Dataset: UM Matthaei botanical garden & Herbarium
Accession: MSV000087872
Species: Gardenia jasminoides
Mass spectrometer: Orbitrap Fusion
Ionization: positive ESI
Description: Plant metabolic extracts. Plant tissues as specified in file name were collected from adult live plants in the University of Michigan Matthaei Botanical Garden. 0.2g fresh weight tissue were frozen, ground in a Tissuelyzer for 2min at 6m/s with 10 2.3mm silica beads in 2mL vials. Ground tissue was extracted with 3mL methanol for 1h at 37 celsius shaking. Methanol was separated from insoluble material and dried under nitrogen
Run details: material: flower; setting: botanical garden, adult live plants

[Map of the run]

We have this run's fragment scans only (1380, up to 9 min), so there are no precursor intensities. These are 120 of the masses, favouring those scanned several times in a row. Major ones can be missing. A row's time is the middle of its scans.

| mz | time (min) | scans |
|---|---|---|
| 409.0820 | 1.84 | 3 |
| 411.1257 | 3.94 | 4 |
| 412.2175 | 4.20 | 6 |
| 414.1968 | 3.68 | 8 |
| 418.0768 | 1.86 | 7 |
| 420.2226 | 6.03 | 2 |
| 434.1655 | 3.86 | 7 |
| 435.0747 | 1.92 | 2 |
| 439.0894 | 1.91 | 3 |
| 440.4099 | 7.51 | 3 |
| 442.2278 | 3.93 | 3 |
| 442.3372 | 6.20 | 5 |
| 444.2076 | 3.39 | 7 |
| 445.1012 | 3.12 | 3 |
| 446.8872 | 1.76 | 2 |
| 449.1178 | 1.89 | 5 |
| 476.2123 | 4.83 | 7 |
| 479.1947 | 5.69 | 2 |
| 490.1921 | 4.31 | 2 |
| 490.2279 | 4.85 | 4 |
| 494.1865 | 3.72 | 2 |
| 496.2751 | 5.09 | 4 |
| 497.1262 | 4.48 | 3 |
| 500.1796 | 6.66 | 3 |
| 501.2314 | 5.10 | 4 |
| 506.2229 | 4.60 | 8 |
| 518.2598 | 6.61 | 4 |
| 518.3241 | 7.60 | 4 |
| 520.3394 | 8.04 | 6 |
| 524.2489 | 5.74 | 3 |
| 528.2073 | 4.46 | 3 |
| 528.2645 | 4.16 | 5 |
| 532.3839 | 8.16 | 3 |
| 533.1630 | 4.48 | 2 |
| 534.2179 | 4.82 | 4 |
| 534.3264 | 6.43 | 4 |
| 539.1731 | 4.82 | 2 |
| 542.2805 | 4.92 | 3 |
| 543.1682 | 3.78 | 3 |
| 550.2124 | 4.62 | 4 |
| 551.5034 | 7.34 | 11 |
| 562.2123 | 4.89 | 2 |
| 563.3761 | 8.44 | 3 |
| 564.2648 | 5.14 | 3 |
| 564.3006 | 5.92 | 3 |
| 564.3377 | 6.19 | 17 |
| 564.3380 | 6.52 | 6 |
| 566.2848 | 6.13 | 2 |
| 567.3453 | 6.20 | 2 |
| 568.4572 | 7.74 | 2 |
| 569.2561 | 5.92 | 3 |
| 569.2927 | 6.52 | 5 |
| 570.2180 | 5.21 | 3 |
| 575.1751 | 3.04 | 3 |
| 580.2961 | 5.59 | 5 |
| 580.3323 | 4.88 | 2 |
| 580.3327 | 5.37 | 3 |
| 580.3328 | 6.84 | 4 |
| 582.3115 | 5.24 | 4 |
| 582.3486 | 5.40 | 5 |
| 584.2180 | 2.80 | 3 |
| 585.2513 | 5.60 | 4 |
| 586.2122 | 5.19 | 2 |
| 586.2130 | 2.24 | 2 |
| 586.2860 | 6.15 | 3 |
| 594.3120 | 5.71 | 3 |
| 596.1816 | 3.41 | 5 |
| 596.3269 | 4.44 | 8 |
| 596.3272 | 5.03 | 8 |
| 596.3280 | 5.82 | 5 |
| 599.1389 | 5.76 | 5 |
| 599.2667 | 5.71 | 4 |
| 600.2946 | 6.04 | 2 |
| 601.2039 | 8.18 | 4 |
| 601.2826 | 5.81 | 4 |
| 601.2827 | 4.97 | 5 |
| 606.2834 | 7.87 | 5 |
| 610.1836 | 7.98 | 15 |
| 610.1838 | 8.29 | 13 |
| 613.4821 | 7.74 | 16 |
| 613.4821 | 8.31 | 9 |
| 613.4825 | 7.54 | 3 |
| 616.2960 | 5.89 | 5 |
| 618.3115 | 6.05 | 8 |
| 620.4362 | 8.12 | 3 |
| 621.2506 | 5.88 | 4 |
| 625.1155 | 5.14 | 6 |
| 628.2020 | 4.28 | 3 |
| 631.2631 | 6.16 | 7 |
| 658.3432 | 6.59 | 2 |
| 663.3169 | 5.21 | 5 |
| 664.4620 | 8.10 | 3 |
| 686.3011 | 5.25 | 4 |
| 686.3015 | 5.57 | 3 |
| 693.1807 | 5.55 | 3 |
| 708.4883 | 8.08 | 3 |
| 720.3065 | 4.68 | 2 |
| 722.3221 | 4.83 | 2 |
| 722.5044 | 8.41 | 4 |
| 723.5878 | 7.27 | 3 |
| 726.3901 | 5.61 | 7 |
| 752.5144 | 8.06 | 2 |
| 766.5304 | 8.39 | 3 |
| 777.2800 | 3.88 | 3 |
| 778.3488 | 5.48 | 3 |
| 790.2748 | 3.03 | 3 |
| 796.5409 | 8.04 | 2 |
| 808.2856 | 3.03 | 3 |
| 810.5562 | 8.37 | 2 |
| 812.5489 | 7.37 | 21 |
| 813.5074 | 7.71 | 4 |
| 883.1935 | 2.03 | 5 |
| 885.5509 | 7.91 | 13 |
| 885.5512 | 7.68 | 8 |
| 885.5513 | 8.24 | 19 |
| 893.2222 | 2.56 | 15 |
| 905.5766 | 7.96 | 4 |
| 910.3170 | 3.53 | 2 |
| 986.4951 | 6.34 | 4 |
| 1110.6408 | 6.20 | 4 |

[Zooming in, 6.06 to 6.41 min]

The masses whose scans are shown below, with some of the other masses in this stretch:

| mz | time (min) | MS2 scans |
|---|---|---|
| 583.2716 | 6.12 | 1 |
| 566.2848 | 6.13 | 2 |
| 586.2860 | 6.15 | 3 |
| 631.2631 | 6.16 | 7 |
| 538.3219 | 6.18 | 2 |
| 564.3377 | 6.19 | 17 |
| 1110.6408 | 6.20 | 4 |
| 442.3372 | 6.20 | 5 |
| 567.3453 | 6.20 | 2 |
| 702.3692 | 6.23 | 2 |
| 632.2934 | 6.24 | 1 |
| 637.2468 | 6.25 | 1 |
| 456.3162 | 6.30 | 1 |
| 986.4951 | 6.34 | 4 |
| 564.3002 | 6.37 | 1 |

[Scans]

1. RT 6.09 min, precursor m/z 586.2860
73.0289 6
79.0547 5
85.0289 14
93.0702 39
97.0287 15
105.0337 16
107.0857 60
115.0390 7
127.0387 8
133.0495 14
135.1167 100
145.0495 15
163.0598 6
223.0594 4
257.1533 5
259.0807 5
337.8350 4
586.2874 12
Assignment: C28H44NO12+; most likely C28H40O12 as [M+NH4]+. No structure assigned. Estimated probability 0.99.
Peak formulas, by exact mass: 73.0289 C3H5O2+; 79.0547 C6H7+; 85.0289 C4H5O2+; 93.0702 C7H9+; 97.0287 C5H5O2+; 105.0337 C7H5O+; 107.0857 C8H11+; 115.0390 C5H7O3+; 127.0387 C6H7O3+; 133.0495 C5H9O4+; 135.1167 C10H15+; 145.0495 C6H9O4+; 163.0598 C6H11O5+; 257.1533 C17H21O2+; 259.0807 C11H15O7+; 586.2874 precursor

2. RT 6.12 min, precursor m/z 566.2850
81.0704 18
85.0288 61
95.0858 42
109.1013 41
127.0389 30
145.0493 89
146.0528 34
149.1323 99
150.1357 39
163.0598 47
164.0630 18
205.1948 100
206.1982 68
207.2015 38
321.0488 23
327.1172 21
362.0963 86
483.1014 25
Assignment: Small ions: 149.1323 C11H17+, 145.0493 C6H9O4+, 127.0389 C6H7O3+, 109.1013 C8H13+, 95.0858 C7H11+, 85.0288 C4H5O2+, 81.0704 C6H9+. Formula: undetermined. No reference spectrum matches.

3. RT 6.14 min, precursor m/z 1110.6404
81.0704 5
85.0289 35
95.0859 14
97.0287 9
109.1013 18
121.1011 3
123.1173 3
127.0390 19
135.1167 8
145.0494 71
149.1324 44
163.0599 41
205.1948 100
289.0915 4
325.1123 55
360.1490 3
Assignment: Tentative composition C54H96NO22+. Estimated probability 0.51.
Peak formulas, by exact mass: 81.0704 C6H9+; 85.0289 C4H5O2+; 95.0859 C7H11+; 97.0287 C5H5O2+; 109.1013 C8H13+; 127.0390 C6H7O3+; 135.1167 C10H15+; 145.0494 C6H9O4+; 149.1324 C11H17+; 163.0599 C6H11O5+; 205.1948 C15H25+; 289.0915 C12H17O8+; 325.1123 C12H21O10+

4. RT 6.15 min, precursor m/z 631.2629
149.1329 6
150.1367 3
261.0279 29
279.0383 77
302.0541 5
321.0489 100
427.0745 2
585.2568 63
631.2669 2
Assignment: Losses from the precursor: CH2O2 to 585.2568. Small ions: 149.1329 C11H17+. Ranked ion formulas (unconfirmed): C33H40N2NaO9+ 0.19. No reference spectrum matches.

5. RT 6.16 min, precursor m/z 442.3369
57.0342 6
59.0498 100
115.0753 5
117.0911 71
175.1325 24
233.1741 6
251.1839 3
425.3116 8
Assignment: Likely PPG (7), CC(O)COC(C)COC(C)COC(C)COC(C)COC(C)COC(C)CO (C21H44O8, [M+NH4]+). Estimated probability 0.86.
Peak formulas, by exact mass: 57.0342 C3H5O+; 59.0498 C3H7O+; 115.0753 C6H11O2+; 117.0911 C6H13O2+; 175.1325 C9H19O3+; 233.1741 C12H25O4+; 425.3116 C21H45O8+
Ranked candidates for C21H44O8 [M+NH4]+: PPG (7), CC(O)COC(C)COC(C)COC(C)COC(C)COC(C)COC(C)CO 0.86; CC(O)COCC(C)OCC(C)OCC(C)OCC(C)OCC(C)OCC(C)O 0.03; not listed 0.11

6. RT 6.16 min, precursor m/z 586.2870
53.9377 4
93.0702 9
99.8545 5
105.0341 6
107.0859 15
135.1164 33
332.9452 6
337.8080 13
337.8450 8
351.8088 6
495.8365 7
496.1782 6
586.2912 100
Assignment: Small ions: 135.1164 C10H15+, 107.0859 C8H11+, 93.0702 C7H9+. Formula: undetermined. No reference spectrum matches.

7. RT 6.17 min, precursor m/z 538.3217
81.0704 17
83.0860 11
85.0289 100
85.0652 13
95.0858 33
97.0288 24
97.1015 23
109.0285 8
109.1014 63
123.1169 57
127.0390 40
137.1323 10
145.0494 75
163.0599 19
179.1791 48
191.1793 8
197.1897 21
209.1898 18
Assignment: C25H48NO11+; most likely C25H44O11 as [M+NH4]+. No structure assigned. Estimated probability 0.98. Class: Fatty Acyls.
Peak formulas, by exact mass: 81.0704 C6H9+; 83.0860 C6H11+; 85.0289 C4H5O2+; 85.0652 C5H9O+; 95.0858 C7H11+; 97.0288 C5H5O2+; 97.1015 C7H13+; 109.0285 C6H5O2+; 109.1014 C8H13+; 123.1169 C9H15+; 127.0390 C6H7O3+; 137.1323 C10H17+; 145.0494 C6H9O4+; 163.0599 C6H11O5+; 179.1791 C13H23+; 191.1793 C14H23+; 197.1897 C13H25O+; 209.1898 C14H25O+

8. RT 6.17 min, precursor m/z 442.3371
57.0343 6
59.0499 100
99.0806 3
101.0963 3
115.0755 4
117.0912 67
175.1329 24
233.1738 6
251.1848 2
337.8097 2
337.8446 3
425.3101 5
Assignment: Likely PPG (7), CC(O)COC(C)COC(C)COC(C)COC(C)COC(C)COC(C)CO (C21H44O8, [M+NH4]+). Estimated probability 0.86. Class: Organooxygen compounds.
Peak formulas, by exact mass: 57.0343 C3H5O+; 59.0499 C3H7O+; 115.0755 C6H11O2+; 117.0912 C6H13O2+; 175.1329 C9H19O3+; 233.1738 C12H25O4+; 425.3101 C21H45O8+
Ranked candidates for C21H44O8 [M+NH4]+: PPG (7), CC(O)COC(C)COC(C)COC(C)COC(C)COC(C)COC(C)CO 0.86; CC(O)COCC(C)OCC(C)OCC(C)OCC(C)OCC(C)OCC(C)O 0.03; not listed 0.11

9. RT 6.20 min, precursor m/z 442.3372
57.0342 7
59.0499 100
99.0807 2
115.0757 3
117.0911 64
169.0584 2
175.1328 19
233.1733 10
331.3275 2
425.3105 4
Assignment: Likely PPG (7), CC(O)COC(C)COC(C)COC(C)COC(C)COC(C)COC(C)CO (C21H44O8, [M+NH4]+). Estimated probability 0.86. Class: Organooxygen compounds.
Peak formulas, by exact mass: 57.0342 C3H5O+; 59.0499 C3H7O+; 117.0911 C6H13O2+; 175.1328 C9H19O3+; 425.3105 C21H45O8+
Ranked candidates for C21H44O8 [M+NH4]+: PPG (7), CC(O)COC(C)COC(C)COC(C)COC(C)COC(C)COC(C)CO 0.86; CC(O)COCC(C)OCC(C)OCC(C)OCC(C)OCC(C)OCC(C)O 0.03; not listed 0.11

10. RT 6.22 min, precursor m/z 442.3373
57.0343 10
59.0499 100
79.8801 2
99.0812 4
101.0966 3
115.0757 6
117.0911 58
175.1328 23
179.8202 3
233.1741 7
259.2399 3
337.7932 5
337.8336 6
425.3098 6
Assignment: Likely PPG (7), CC(O)COC(C)COC(C)COC(C)COC(C)COC(C)COC(C)CO (C21H44O8, [M+NH4]+). Estimated probability 0.86. Class: Organooxygen compounds.
Peak formulas, by exact mass: 57.0343 C3H5O+; 59.0499 C3H7O+; 115.0757 C6H11O2+; 117.0911 C6H13O2+; 175.1328 C9H19O3+; 233.1741 C12H25O4+; 425.3098 C21H45O8+
Ranked candidates for C21H44O8 [M+NH4]+: PPG (7), CC(O)COC(C)COC(C)COC(C)COC(C)COC(C)COC(C)CO 0.86; CC(O)COCC(C)OCC(C)OCC(C)OCC(C)OCC(C)OCC(C)O 0.03; not listed 0.11

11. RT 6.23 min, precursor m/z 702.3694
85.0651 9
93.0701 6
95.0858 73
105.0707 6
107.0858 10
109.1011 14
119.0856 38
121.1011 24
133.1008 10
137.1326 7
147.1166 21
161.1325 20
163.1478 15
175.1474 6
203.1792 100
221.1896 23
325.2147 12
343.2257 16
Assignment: C34H56NO14+; most likely C34H52O14 as [M+NH4]+. No structure assigned. Estimated probability 0.93.
Peak formulas, by exact mass: 85.0651 C5H9O+; 93.0701 C7H9+; 95.0858 C7H11+; 105.0707 C8H9+; 107.0858 C8H11+; 109.1011 C8H13+; 119.0856 C9H11+; 121.1011 C9H13+; 133.1008 C10H13+; 137.1326 C10H17+; 147.1166 C11H15+; 161.1325 C12H17+; 163.1478 C12H19+; 175.1474 C13H19+; 203.1792 C15H23+; 221.1896 C15H25O+; 343.2257 C22H31O3+

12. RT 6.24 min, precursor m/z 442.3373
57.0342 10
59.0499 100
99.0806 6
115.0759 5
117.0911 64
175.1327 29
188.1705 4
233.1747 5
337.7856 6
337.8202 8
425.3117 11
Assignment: Likely PPG (7), CC(O)COC(C)COC(C)COC(C)COC(C)COC(C)COC(C)CO (C21H44O8, [M+NH4]+). Estimated probability 0.86. Class: Organooxygen compounds.
Peak formulas, by exact mass: 57.0342 C3H5O+; 59.0499 C3H7O+; 99.0806 C6H11O+; 115.0759 C6H11O2+; 117.0911 C6H13O2+; 175.1327 C9H19O3+; 233.1747 C12H25O4+; 425.3117 C21H45O8+
Ranked candidates for C21H44O8 [M+NH4]+: PPG (7), CC(O)COC(C)COC(C)COC(C)COC(C)COC(C)COC(C)CO 0.86; CC(O)COCC(C)OCC(C)OCC(C)OCC(C)OCC(C)OCC(C)O 0.03; not listed 0.11

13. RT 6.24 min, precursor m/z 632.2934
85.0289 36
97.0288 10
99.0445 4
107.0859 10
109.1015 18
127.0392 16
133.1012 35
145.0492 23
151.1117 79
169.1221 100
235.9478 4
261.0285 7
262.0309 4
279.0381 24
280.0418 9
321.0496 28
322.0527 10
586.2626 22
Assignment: Tentative composition C29H46NO14+. This scan alone may not settle the call. Estimated probability 0.72.
Peak formulas, by exact mass: 85.0289 C4H5O2+; 97.0288 C5H5O2+; 107.0859 C8H11+; 109.1015 C8H13+; 127.0392 C6H7O3+; 133.1012 C10H13+; 145.0492 C6H9O4+; 151.1117 C10H15O+; 169.1221 C10H17O2+; 279.0381 C12H9NO7+•; 586.2626 C28H42O13+•

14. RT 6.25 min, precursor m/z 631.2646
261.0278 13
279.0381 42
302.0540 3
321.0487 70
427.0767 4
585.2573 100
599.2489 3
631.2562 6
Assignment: Ranked ion formulas (unconfirmed): C27H43N4O11S+ 0.14. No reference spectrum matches.

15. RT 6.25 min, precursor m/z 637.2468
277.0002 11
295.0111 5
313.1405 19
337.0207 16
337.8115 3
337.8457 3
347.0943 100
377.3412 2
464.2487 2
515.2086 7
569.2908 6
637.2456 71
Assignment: Tentative composition C29H42NaO14+. Estimated probability 0.87.
Peak formulas, by exact mass: 313.1405 C17H22NaO4+; 347.0943 C12H20NaO10+; 515.2086 C22H36NaO12+; 637.2456 precursor

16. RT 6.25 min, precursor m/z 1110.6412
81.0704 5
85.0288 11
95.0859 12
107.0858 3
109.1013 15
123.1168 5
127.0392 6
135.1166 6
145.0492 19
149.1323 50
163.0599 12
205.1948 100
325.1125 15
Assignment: Tentative composition C54H96NO22+. Estimated probability 0.51.
Peak formulas, by exact mass: 81.0704 C6H9+; 85.0288 C4H5O2+; 95.0859 C7H11+; 109.1013 C8H13+; 123.1168 C9H15+; 127.0392 C6H7O3+; 135.1166 C10H15+; 145.0492 C6H9O4+; 149.1323 C11H17+; 163.0599 C6H11O5+; 205.1948 C15H25+; 325.1125 C12H21O10+

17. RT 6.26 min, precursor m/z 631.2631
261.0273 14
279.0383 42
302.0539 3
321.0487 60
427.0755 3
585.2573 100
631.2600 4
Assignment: Losses from the precursor: CH2O2 to 585.2573. Ranked ion formulas (unconfirmed): C27H43N4O11S+ 0.14. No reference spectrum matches.

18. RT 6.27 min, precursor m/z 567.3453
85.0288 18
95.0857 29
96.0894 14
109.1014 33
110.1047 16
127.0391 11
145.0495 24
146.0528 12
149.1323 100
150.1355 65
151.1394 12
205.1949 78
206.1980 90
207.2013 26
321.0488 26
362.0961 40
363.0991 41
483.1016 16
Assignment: Small ions: 149.1323 C11H17+, 145.0495 C6H9O4+, 127.0391 C6H7O3+, 109.1014 C8H13+, 95.0857 C7H11+, 85.0288 C4H5O2+. Formula: undetermined. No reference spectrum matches.

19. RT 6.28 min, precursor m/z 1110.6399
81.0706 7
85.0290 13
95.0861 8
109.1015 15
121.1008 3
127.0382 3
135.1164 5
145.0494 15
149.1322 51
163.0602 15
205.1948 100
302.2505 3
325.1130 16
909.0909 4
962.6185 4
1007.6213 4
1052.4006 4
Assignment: Tentative composition C54H96NO22+. Estimated probability 0.51.
Peak formulas, by exact mass: 81.0706 C6H9+; 85.0290 C4H5O2+; 95.0861 C7H11+; 109.1015 C8H13+; 135.1164 C10H15+; 145.0494 C6H9O4+; 149.1322 C11H17+; 163.0602 C6H11O5+; 205.1948 C15H25+; 325.1130 C12H21O10+

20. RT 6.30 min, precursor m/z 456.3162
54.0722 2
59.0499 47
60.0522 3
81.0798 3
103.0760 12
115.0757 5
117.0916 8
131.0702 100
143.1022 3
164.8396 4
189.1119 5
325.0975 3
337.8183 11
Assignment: C21H46NO9+; most likely C21H42O9 as [M+NH4]+. No structure assigned. Estimated probability 0.98. Class: Organooxygen compounds.
Peak formulas, by exact mass: 59.0499 C3H7O+; 103.0760 C5H11O2+; 115.0757 C6H11O2+; 117.0916 C6H13O2+; 131.0702 C6H11O3+; 189.1119 C9H17O4+
Ranked candidates for C21H42O9 [M+NH4]+: CC(O)COC(C)COC(C)COC(C)COC(C)COC(C)COC(C)C(=O)O (in silico) 0.15; CC(O)COC(C)COC(C)COC(C)COC(C)COC(C)COCCC(=O)O 0.05; not listed 0.80

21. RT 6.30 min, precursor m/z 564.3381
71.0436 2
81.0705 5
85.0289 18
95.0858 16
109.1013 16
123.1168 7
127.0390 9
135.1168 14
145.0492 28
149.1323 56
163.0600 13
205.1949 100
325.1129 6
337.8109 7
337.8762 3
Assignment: C27H50NO11+; most likely C27H46O11 as [M+NH4]+. No structure assigned. Estimated probability 0.99.
Peak formulas, by exact mass: 81.0705 C6H9+; 85.0289 C4H5O2+; 95.0858 C7H11+; 109.1013 C8H13+; 123.1168 C9H15+; 127.0390 C6H7O3+; 135.1168 C10H15+; 145.0492 C6H9O4+; 149.1323 C11H17+; 163.0600 C6H11O5+; 205.1949 C15H25+; 325.1129 C12H21O10+

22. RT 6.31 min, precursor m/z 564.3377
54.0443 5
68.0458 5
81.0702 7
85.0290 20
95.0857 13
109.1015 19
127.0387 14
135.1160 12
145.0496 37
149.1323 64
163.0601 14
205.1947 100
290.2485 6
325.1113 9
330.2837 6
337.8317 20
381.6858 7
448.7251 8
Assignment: C27H50NO11+; most likely C27H46O11 as [M+NH4]+. No structure assigned. Estimated probability 0.97.
Peak formulas, by exact mass: 81.0702 C6H9+; 85.0290 C4H5O2+; 95.0857 C7H11+; 109.1015 C8H13+; 127.0387 C6H7O3+; 135.1160 C10H15+; 145.0496 C6H9O4+; 149.1323 C11H17+; 163.0601 C6H11O5+; 205.1947 C15H25+; 290.2485 C19H32NO+

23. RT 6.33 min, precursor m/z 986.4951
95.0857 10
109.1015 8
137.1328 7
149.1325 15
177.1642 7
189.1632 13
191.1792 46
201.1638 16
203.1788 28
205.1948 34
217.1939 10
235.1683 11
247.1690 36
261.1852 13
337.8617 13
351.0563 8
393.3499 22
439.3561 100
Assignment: Tentatively COC(=O)COC1OC2C(O)C(OC3CCC4(C)C(CCC5(C)C4CC=C4C6CC(C)(C)CCC6(C(=O)OC6OC(CO)C(O)C(O)C6O)CCC45C)C3(C)C)OC(C(=O)O)C2OC1(O)C(=O)O or a related isomer (C48H72O20, [M+NH4]+). Estimated probability 0.51. Class: Prenol lipids.
Peak formulas, by exact mass: 95.0857 C7H11+; 109.1015 C8H13+; 137.1328 C10H17+; 149.1325 C11H17+; 177.1642 C13H21+; 189.1632 C14H21+; 191.1792 C14H23+; 201.1638 C15H21+; 203.1788 C15H23+; 205.1948 C15H25+; 247.1690 C16H23O2+; 261.1852 C17H25O2+; 351.0563 C12H15O12+; 439.3561 C30H47O2+

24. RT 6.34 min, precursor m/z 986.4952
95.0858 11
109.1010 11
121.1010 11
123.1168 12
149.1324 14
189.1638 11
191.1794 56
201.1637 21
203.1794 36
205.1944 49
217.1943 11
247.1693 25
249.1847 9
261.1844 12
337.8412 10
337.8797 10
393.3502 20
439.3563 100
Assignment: Tentatively COC(=O)COC1OC2C(O)C(OC3CCC4(C)C(CCC5(C)C4CC=C4C6CC(C)(C)CCC6(C(=O)OC6OC(CO)C(O)C(O)C6O)CCC45C)C3(C)C)OC(C(=O)O)C2OC1(O)C(=O)O or a related isomer (C48H72O20, [M+NH4]+). Estimated probability 0.51. Class: Prenol lipids.
Peak formulas, by exact mass: 95.0858 C7H11+; 109.1010 C8H13+; 121.1010 C9H13+; 123.1168 C9H15+; 149.1324 C11H17+; 189.1638 C14H21+; 191.1794 C14H23+; 201.1637 C15H21+; 203.1794 C15H23+; 205.1944 C15H25+; 217.1943 C16H25+; 247.1693 C16H23O2+; 249.1847 C16H25O2+; 261.1844 C17H25O2+; 439.3563 C30H47O2+

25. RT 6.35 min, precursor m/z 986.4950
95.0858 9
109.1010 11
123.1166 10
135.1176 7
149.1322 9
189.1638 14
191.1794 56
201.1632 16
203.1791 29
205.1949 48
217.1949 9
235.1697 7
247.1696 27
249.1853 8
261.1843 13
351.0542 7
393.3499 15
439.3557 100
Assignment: Tentatively COC(=O)COC1OC2C(O)C(OC3CCC4(C)C(CCC5(C)C4CC=C4C6CC(C)(C)CCC6(C(=O)OC6OC(CO)C(O)C(O)C6O)CCC45C)C3(C)C)OC(C(=O)O)C2OC1(O)C(=O)O or a related isomer (C48H72O20, [M+NH4]+). Estimated probability 0.51.
Peak formulas, by exact mass: 95.0858 C7H11+; 109.1010 C8H13+; 123.1166 C9H15+; 135.1176 C10H15+; 149.1322 C11H17+; 189.1638 C14H21+; 191.1794 C14H23+; 201.1632 C15H21+; 203.1791 C15H23+; 205.1949 C15H25+; 217.1949 C16H25+; 235.1697 C15H23O2+; 247.1696 C16H23O2+; 249.1853 C16H25O2+; 261.1843 C17H25O2+; 439.3557 C30H47O2+

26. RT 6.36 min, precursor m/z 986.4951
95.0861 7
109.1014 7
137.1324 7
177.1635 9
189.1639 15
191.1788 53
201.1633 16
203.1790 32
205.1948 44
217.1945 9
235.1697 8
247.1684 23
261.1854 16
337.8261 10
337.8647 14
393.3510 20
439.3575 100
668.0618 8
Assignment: Tentatively COC(=O)COC1OC2C(O)C(OC3CCC4(C)C(CCC5(C)C4CC=C4C6CC(C)(C)CCC6(C(=O)OC6OC(CO)C(O)C(O)C6O)CCC45C)C3(C)C)OC(C(=O)O)C2OC1(O)C(=O)O or a related isomer (C48H72O20, [M+NH4]+). Estimated probability 0.51. Class: Prenol lipids.
Peak formulas, by exact mass: 95.0861 C7H11+; 109.1014 C8H13+; 137.1324 C10H17+; 177.1635 C13H21+; 189.1639 C14H21+; 191.1788 C14H23+; 201.1633 C15H21+; 203.1790 C15H23+; 205.1948 C15H25+; 217.1945 C16H25+; 235.1697 C15H23O2+; 247.1684 C16H23O2+; 261.1854 C17H25O2+; 393.3510 C29H45+; 439.3575 C30H47O2+

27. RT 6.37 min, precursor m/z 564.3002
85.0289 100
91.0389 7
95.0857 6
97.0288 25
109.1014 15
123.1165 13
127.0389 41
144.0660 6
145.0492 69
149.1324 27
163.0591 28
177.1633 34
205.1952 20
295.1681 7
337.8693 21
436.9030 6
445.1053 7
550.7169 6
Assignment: Tentative composition C26H46NO12+. Estimated probability 0.64.
Peak formulas, by exact mass: 85.0289 C4H5O2+; 91.0389 C3H7O3+; 95.0857 C7H11+; 97.0288 C5H5O2+; 109.1014 C8H13+; 123.1165 C9H15+; 127.0389 C6H7O3+; 145.0492 C6H9O4+; 149.1324 C11H17+; 177.1633 C13H21+; 205.1952 C15H25+
Ranked candidates for C26H42O12 [M+NH4]+: C=C(C)C1CCC2=C(C1)C(C)C(OC1OC(CO)C(O)C(O)C1OC1OC(CO)C(O)C(O)C1O)C(O)C2 0.10; CCCCCCCCOc1ccc(OC2OC(CO)C(OC3OC(CO)C(O)C(O)C3O)C(O)C2O)cc1 0.03; not listed 0.87

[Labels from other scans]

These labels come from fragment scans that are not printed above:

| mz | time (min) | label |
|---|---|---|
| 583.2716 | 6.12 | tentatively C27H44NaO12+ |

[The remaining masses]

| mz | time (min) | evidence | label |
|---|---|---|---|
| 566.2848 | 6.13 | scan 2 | unlabelled |
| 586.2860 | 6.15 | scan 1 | probably C28H40O12 [M+NH4]+ |
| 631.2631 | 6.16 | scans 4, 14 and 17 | unlabelled |
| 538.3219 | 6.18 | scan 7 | probably C25H44O11 [M+NH4]+ |
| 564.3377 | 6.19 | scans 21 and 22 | probably C27H46O11 [M+NH4]+ |
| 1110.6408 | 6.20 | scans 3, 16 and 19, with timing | probably [2M+NH4]+ of the molecule that gives 564.3377 (C27H46O11) |
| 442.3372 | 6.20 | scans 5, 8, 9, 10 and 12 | likely PPG (7), C21H44O8 [M+NH4]+, usually a lab contaminant |
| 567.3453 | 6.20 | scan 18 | unlabelled |
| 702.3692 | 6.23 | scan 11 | probably C34H52O14 [M+NH4]+ |
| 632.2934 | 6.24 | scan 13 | tentatively C29H46NO14+ |
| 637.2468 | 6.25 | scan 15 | tentatively C29H42NaO14+ |
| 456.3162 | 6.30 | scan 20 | probably C21H42O9 [M+NH4]+ |
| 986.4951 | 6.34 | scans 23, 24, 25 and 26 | tentatively COC(=O)COC1OC2C(O)C(OC3CCC4(C)C(CCC5(C)C4CC=C4C6CC(C)(C)CCC6(C(=O)OC6OC(CO)C(O)C(O)C6O)CCC45C)C3(C)C)OC(C(=O)O)C2OC1(O)C(=O)O or an isomer, C48H72O20 [M+NH4]+ |
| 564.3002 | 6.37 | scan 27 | tentatively C26H46NO12+ |

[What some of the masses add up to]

- At 6.19 min, 2 masses probably come from one molecule, C27H46O11: 564.3377 [M+NH4]+ and 1110.6408 [2M+NH4]+.